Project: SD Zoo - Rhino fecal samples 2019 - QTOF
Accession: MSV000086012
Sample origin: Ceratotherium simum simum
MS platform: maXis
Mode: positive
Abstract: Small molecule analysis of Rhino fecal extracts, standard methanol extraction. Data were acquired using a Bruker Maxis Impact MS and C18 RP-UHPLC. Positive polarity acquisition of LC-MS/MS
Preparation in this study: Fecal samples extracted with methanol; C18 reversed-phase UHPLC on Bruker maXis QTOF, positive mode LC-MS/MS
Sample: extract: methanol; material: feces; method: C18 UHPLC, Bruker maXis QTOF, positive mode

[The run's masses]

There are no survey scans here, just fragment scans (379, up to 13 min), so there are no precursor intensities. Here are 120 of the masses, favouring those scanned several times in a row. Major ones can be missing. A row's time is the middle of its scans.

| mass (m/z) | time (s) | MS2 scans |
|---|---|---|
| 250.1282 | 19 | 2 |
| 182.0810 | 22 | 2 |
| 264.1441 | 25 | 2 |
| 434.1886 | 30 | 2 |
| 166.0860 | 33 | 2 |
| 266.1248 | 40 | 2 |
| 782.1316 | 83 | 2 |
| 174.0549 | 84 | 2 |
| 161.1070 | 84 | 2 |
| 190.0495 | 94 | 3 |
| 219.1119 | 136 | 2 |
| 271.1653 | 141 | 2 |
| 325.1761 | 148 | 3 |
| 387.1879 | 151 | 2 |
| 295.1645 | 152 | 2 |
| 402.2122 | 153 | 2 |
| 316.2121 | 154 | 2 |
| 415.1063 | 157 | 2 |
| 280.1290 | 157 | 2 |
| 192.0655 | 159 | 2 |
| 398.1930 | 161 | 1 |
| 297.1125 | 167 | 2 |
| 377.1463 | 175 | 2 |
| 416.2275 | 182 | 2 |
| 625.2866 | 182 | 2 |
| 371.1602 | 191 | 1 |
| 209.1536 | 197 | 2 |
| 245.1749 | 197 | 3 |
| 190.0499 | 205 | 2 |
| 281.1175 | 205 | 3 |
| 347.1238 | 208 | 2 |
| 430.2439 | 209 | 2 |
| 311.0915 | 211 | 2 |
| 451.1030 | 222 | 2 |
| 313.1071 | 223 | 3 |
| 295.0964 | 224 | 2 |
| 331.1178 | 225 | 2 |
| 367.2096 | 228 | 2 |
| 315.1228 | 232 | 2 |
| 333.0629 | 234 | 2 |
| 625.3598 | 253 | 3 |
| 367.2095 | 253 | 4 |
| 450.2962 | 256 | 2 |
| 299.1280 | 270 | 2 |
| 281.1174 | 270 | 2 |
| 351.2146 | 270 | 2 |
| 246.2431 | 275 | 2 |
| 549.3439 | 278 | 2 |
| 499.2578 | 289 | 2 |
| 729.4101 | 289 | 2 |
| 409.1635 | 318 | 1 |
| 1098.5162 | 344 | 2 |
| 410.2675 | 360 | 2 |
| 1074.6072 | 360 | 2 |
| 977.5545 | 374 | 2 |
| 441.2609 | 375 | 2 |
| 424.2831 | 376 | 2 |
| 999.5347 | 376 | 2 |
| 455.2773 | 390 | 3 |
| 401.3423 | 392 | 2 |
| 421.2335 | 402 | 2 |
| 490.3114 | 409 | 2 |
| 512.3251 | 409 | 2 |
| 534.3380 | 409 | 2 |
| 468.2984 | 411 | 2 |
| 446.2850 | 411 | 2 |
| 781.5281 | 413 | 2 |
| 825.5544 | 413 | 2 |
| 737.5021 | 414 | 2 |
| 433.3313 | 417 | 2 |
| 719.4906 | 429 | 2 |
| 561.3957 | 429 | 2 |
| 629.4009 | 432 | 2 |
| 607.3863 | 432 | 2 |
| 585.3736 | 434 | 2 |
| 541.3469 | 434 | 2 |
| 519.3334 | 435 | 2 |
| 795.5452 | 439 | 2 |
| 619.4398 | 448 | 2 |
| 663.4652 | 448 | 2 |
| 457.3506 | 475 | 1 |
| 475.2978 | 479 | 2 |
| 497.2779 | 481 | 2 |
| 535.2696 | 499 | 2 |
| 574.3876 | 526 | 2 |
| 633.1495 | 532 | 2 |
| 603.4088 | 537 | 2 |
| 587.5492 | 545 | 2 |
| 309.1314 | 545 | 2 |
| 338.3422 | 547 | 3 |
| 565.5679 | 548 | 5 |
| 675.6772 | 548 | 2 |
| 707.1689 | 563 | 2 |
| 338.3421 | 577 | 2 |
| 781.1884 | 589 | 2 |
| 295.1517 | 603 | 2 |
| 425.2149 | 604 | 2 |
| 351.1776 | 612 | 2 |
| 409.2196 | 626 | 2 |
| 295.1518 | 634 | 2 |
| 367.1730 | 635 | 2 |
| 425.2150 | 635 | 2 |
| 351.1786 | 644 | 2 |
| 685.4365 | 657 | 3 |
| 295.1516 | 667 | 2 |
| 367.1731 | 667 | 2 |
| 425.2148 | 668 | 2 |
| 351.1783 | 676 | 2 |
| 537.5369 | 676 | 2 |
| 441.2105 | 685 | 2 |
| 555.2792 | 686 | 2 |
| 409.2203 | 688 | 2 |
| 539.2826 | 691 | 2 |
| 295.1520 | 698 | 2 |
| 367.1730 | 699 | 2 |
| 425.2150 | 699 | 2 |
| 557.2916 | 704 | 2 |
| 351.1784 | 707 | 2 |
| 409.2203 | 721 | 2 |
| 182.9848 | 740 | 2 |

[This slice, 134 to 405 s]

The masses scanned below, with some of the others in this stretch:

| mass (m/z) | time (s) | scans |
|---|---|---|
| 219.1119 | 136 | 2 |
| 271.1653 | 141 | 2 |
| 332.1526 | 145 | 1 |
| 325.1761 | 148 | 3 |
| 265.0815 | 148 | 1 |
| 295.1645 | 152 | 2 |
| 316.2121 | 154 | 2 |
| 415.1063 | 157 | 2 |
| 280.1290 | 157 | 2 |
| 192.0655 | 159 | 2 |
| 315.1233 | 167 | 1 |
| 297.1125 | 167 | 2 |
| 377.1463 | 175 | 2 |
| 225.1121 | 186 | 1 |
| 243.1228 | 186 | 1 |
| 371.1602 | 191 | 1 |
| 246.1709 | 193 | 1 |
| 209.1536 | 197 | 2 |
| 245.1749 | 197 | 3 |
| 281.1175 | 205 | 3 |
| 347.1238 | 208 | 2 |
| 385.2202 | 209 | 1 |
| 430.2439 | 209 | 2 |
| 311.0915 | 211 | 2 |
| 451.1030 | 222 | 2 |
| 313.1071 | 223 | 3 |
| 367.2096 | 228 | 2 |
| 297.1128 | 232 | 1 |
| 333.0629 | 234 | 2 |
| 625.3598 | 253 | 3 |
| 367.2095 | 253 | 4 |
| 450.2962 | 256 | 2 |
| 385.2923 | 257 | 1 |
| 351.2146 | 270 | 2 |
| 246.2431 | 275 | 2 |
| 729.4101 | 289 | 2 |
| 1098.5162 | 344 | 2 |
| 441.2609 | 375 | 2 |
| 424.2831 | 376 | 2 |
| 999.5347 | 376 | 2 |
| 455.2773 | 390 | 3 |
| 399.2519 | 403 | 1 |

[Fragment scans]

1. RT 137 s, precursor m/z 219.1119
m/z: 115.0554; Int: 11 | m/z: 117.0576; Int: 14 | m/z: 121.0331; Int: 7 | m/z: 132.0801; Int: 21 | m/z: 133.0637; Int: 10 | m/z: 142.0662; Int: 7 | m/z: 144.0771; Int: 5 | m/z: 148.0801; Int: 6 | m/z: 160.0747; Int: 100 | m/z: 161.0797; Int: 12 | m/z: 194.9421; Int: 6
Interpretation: [M+H]+ of N-Acetylserotonin (C12H14N2O2); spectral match. CC(O)=NCCc1c[nH]c2ccc(O)cc12.
Peak assignments:
117.0576 C8H7N+•
132.0801 C9H10N+ (loss of C3H5NO2)
133.0637 C9H9O+ (loss of C3H6N2O)
160.0747 C10H10NO+ (piece *CCc1c[nH]c2ccc(O)cc12)

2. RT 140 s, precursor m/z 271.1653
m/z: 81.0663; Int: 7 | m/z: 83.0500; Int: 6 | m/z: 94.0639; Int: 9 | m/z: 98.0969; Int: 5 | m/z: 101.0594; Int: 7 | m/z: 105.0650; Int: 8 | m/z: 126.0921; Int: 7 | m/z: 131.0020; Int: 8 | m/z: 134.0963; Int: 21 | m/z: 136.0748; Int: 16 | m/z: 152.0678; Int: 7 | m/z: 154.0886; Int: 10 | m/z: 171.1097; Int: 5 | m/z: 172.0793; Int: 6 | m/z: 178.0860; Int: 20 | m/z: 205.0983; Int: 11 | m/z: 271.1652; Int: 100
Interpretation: C13H23N2O4+; most likely C13H22N2O4 as [M+H]+. No structure assigned. A better scan would help confirm this. Confidence 0.73.
Peak assignments:
83.0500 C5H7O+
98.0969 C6H12N+
101.0594 C5H9O2+
105.0650 C3H9N2O2+
126.0921 C7H12NO+
134.0963 C9H12N+
136.0748 C8H10NO+
178.0860 C10H12NO2+
271.1652 precursor

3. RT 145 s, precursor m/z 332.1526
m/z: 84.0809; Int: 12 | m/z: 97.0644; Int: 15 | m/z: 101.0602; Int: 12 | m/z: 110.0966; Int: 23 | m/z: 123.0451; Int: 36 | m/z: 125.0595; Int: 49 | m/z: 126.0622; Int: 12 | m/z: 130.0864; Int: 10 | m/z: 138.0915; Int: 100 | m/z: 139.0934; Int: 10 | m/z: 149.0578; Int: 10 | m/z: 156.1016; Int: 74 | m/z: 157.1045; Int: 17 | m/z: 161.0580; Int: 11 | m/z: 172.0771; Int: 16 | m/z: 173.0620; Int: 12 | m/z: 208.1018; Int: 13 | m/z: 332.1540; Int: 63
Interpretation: Best ion formula, uncertain: C15H26NO5S+. Confidence 0.71.
Peak assignments:
84.0809 C5H10N+
97.0644 C6H9O+
101.0602 C5H9O2+
110.0966 C7H12N+
125.0595 C7H9O2+
130.0864 C6H12NO2+
138.0915 C8H12NO+
156.1016 C8H14NO2+
173.0620 C8H13O2S+
332.1540 precursor

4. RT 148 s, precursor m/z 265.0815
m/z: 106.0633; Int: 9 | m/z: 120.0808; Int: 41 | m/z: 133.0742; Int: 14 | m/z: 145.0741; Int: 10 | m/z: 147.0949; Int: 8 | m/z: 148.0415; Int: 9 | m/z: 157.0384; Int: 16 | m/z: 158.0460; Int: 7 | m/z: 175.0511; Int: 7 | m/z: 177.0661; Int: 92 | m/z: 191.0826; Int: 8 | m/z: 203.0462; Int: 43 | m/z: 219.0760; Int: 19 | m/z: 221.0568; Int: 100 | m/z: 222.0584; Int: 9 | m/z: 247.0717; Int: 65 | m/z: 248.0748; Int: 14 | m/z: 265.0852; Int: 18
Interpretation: Neutral losses: H2O to 247.0717, CH2O2 to 219.0760. Fragments with one fitting formula: 158.0460 C7H4N5+, 120.0808 C8H10N+. Commonly read as 120.0808 (phenylalanine immonium), though other structures fit.

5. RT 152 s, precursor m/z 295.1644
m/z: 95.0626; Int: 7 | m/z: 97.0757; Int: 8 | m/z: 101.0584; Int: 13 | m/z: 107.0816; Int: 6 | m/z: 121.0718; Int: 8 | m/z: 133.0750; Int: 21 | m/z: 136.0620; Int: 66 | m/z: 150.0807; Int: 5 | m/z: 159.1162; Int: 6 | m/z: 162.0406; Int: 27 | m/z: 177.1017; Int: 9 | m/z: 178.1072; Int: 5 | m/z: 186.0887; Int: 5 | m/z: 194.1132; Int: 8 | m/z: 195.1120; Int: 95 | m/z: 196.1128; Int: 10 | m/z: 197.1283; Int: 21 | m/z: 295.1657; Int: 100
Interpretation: Best ion formula, uncertain: C15H23N2O4+. A better scan would help confirm this. Confidence 0.79.
Peak assignments:
97.0757 C5H9N2+
107.0816 C3H11N2O2+
133.0750 C8H9N2+
136.0620 C7H8N2O+•
159.1162 C12H15+
177.1017 C10H13N2O+
178.1072 C7H16NO4+
195.1120 C10H15N2O2+
197.1283 C10H17N2O2+ (loss of C5H6O2)
295.1657 precursor

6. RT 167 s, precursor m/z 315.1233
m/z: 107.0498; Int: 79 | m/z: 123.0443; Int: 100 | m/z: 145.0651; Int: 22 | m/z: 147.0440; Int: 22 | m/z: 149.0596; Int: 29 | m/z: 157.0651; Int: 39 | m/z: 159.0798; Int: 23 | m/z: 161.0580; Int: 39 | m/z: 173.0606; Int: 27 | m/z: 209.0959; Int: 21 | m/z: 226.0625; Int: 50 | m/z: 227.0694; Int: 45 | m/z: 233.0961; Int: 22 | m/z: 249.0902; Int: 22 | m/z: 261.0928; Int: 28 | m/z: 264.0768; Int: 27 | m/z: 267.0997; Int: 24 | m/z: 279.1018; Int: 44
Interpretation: C18H19O5+; most likely C18H18O5 as [M+H]+. No structure assigned. Confidence 0.78.
Peak assignments:
107.0498 C7H7O+
123.0443 C7H7O2+
145.0651 C10H9O+
147.0440 C9H7O2+
149.0596 C9H9O2+
157.0651 C11H9O+
159.0798 C11H11O+
209.0959 C15H13O+
226.0625 C14H10O3+•
227.0694 C14H11O3+ (loss of C4H8O2)
233.0961 C17H13O+
249.0902 C17H13O2+
264.0768 C17H12O3+•
279.1018 C18H15O3+ (loss of 2 H2O)
Ranked candidates for C18H18O5 [M+H]+:
6-Hydroxyenterolactone, O=C1OCC(Cc2cccc(O)c2)C1Cc1cc(O)ccc1O (0.05)
4'-Hydroxyenterolactone, O=C1OCC(Cc2ccc(O)c(O)c2)C1Cc1cccc(O)c1 (0.05)
2'-Hydroxyenterolactone, O=C1OCC(Cc2cccc(O)c2O)C1Cc1cccc(O)c1 (0.04)
6'-Hydroxyenterolactone, O=C1OCC(Cc2cc(O)ccc2O)C1Cc1cccc(O)c1 (0.03)
2-Hydroxyenterolactone, O=C1OCC(Cc2cccc(O)c2)C1Cc1cccc(O)c1O (0.03)
not listed (0.80)

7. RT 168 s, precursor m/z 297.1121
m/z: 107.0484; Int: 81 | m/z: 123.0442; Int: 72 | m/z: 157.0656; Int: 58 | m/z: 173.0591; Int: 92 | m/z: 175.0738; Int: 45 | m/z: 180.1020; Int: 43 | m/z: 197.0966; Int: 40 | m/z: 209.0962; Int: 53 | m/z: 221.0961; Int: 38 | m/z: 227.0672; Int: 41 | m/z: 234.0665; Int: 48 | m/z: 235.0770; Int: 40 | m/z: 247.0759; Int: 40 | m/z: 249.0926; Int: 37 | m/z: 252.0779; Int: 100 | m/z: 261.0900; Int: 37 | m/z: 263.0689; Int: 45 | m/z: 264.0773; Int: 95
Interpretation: Ion formula C18H17O4+; adduct and structure open. Confidence 0.98.
Peak assignments:
107.0484 C7H7O+
123.0442 C7H7O2+
173.0591 C11H9O2+
197.0966 C14H13O+
209.0962 C15H13O+ (loss of C3H4O3)
221.0961 C16H13O+ (loss of C2H4O3)
234.0665 C16H10O2+•
247.0759 C17H11O2+
252.0779 C16H12O3+•
261.0900 C18H13O2+ (loss of 2 H2O)
263.0689 C17H11O3+
264.0773 C17H12O3+•

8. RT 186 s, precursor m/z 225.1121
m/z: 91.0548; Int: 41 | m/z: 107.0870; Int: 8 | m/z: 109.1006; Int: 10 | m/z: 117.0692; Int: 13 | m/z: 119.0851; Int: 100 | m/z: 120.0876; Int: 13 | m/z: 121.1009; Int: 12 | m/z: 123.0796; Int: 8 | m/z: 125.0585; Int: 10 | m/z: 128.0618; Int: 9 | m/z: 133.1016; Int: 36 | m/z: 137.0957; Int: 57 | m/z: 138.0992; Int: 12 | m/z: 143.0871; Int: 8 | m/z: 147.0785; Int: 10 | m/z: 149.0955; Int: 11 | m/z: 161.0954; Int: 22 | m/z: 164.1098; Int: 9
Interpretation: Ion formula C12H17O4+; adduct and structure open. Confidence 1.00.
Peak assignments:
91.0548 C7H7+
109.1006 C8H13+
117.0692 C9H9+
119.0851 C9H11+
121.1009 C9H13+
123.0796 C8H11O+
133.1016 C10H13+ (loss of C2H4O4)
137.0957 C9H13O+ (loss of C3H4O3)
149.0955 C10H13O+ (loss of C2H4O3)
161.0954 C11H13O+ (loss of CH2O2 + H2O)

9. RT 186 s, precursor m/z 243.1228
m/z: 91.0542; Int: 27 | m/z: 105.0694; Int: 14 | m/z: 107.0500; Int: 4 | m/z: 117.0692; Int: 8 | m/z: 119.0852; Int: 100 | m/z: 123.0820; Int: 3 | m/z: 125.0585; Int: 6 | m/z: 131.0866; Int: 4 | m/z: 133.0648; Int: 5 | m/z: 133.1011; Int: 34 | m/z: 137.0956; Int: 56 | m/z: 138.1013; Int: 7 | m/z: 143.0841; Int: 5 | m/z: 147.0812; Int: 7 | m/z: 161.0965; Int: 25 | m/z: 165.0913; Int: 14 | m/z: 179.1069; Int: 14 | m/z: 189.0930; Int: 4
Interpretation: C12H19O5+; most likely C12H18O5 as [M+H]+. No structure assigned. Confidence 0.96.
Peak assignments:
91.0542 C7H7+
105.0694 C8H9+
117.0692 C9H9+
119.0852 C9H11+
125.0585 C7H9O2+
133.0648 C9H9O+
133.1011 C10H13+
137.0956 C9H13O+
147.0812 C10H11O+
161.0965 C11H13O+
165.0913 C10H13O2+ (loss of C2H6O3)
179.1069 C11H15O2+ (loss of CH2O2 + H2O)

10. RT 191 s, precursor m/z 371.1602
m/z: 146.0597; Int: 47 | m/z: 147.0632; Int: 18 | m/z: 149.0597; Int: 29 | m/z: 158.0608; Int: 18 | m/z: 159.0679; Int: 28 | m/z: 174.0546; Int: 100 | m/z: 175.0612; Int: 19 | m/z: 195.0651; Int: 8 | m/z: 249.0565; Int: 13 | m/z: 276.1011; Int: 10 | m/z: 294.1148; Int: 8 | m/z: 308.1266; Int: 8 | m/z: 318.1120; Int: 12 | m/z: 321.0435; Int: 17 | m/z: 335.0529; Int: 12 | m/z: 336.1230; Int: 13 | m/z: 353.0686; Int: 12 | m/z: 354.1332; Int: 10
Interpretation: Ion formula C20H23N2O5+; adduct and structure open. Confidence 0.90.
Peak assignments:
146.0597 C9H8NO+
149.0597 C9H9O2+
158.0608 C10H8NO+
159.0679 C10H9NO+•
174.0546 C10H8NO2+
195.0651 C10H11O4+
276.1011 C18H14NO2+
308.1266 C19H18NO3+ (loss of CH5NO2)
318.1120 C20H16NO3+ (loss of 2 H2O + NH3)
336.1230 C20H18NO4+ (loss of H2O + NH3)
354.1332 C20H20NO5+ (loss of NH3)

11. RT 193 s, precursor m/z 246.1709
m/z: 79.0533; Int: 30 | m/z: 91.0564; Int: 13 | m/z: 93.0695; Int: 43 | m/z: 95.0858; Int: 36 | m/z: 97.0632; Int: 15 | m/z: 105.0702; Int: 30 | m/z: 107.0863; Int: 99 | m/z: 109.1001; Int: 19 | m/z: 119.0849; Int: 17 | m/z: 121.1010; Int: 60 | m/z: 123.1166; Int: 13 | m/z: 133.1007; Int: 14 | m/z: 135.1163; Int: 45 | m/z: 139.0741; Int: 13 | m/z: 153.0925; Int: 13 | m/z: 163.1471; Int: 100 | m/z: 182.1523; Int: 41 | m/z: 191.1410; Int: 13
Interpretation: Fragments with one fitting formula: 123.1166 C9H15+, 95.0858 C7H11+.

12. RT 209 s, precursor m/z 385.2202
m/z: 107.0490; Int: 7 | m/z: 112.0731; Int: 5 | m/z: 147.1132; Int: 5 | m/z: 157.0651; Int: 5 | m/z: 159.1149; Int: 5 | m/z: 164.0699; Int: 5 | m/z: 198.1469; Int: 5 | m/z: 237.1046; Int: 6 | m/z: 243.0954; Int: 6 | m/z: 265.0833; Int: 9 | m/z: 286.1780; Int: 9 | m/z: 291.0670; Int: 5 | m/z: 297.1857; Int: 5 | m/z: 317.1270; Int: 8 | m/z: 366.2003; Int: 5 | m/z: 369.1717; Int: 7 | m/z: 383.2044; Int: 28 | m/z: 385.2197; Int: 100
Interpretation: Fragments with one fitting formula: 147.1132 C6H15N2O2+, 107.0490 C7H7O+.

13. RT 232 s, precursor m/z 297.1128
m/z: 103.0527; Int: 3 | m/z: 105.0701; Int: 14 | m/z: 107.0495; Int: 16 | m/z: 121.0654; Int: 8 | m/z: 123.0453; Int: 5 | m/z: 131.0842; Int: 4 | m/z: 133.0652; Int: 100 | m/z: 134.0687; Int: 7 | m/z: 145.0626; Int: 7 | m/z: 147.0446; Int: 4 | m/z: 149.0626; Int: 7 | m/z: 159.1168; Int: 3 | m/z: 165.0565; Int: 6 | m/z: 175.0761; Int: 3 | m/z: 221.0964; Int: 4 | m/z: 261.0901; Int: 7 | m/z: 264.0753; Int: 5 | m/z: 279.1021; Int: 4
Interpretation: Ion formula C18H17O4+; adduct and structure open. Confidence 1.00.
Peak assignments:
105.0701 C8H9+
107.0495 C7H7O+
121.0654 C8H9O+
133.0652 C9H9O+
147.0446 C9H7O2+
261.0901 C18H13O2+ (loss of 2 H2O)
Ranked candidates for C18H18O5 [M+H-H2O]+:
4-Hydroxyenterolactone, O=C1OCC(Cc2cccc(O)c2)C1Cc1ccc(O)c(O)c1 (0.24)
5-Hydroxyenterolactone, O=C1OCC(Cc2cccc(O)c2)C1Cc1cc(O)cc(O)c1 (0.20)
6-Hydroxyenterolactone, O=C1OCC(Cc2cccc(O)c2)C1Cc1cc(O)ccc1O (0.09)
2-Hydroxyenterolactone, O=C1OCC(Cc2cccc(O)c2)C1Cc1cccc(O)c1O (0.04)
not listed (0.43)

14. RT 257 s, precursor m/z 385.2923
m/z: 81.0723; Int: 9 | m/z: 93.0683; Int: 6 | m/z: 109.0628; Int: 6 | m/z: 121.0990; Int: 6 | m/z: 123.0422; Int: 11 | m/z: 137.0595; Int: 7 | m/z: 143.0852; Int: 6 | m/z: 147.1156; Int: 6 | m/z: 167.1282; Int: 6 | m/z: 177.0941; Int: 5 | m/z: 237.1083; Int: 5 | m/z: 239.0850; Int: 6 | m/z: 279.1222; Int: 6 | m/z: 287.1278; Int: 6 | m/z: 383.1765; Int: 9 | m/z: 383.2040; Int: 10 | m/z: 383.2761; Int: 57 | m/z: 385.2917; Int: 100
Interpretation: Fragments with one fitting formula: 167.1282 C8H15N4+, 143.0852 C11H11+.

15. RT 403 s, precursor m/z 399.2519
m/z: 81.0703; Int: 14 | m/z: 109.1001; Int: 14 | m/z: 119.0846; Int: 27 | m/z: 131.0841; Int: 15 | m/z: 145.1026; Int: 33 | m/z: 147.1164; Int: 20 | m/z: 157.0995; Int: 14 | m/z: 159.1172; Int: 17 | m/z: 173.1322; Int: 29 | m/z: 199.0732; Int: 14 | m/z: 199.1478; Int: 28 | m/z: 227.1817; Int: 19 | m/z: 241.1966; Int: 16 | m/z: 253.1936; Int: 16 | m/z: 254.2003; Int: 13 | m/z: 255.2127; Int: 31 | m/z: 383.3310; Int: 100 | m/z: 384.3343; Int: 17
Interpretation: Best ion formula, uncertain: C18H40O7P+. This ion alone may not settle the call.

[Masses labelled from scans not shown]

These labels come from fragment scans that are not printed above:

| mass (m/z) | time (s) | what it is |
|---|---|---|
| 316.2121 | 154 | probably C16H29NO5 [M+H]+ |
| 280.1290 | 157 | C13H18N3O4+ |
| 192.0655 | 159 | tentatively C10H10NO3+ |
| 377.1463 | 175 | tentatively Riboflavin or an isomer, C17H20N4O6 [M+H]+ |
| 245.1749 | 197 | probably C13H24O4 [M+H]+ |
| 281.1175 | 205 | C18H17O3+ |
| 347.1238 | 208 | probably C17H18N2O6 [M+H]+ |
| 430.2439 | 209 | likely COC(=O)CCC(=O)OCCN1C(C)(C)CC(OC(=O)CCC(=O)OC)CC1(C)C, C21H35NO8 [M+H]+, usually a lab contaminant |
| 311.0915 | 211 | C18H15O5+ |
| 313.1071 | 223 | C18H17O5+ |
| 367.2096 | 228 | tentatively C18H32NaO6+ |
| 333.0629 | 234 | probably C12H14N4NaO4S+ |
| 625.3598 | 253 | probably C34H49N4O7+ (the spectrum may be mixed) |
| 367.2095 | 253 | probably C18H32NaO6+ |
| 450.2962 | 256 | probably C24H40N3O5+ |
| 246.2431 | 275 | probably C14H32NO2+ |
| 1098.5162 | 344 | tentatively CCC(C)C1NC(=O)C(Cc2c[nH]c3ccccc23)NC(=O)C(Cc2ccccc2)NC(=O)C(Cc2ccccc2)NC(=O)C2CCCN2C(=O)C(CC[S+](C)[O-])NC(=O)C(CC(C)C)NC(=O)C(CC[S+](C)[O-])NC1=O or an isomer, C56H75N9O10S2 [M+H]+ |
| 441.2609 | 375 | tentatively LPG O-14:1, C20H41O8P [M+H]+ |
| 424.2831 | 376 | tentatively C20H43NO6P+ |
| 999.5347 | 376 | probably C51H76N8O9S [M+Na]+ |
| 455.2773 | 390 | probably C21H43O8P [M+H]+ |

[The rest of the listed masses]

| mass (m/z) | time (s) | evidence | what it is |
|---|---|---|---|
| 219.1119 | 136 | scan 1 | putatively N-Acetylserotonin, C12H14N2O2 [M+H]+ |
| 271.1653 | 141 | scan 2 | probably C13H22N2O4 [M+H]+ |
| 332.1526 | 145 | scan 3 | tentatively C15H26NO5S+ |
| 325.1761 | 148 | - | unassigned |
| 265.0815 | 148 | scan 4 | unassigned |
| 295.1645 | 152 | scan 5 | tentatively C15H23N2O4+ |
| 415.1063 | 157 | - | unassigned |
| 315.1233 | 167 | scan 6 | probably C18H18O5 [M+H]+ |
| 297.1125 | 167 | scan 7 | C18H17O4+ |
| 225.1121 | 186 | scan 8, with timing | probably [M+H-H2O]+ of the molecule that gives 243.1228 (C12H18O5) |
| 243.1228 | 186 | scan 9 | probably C12H18O5 [M+H]+ |
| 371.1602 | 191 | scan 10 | C20H23N2O5+ |
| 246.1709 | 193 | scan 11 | unassigned |
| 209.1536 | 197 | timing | probably [M+H-2H2O]+ of the molecule that gives 245.1749 (C13H24O4) |
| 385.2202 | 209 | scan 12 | unassigned |
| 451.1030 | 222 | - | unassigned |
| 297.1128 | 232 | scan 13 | C18H17O4+ |
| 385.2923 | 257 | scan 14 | unassigned |
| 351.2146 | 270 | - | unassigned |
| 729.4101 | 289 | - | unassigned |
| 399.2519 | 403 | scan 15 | tentatively C18H40O7P+ |

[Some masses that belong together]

- At 186 s, 2 masses probably come from one molecule, C12H18O5: 243.1228 [M+H]+ and 225.1121 [M+H-H2O]+.
- At 197 s, 2 masses probably come from one molecule, C13H24O4: 245.1749 [M+H]+ and 209.1536 [M+H-2H2O]+.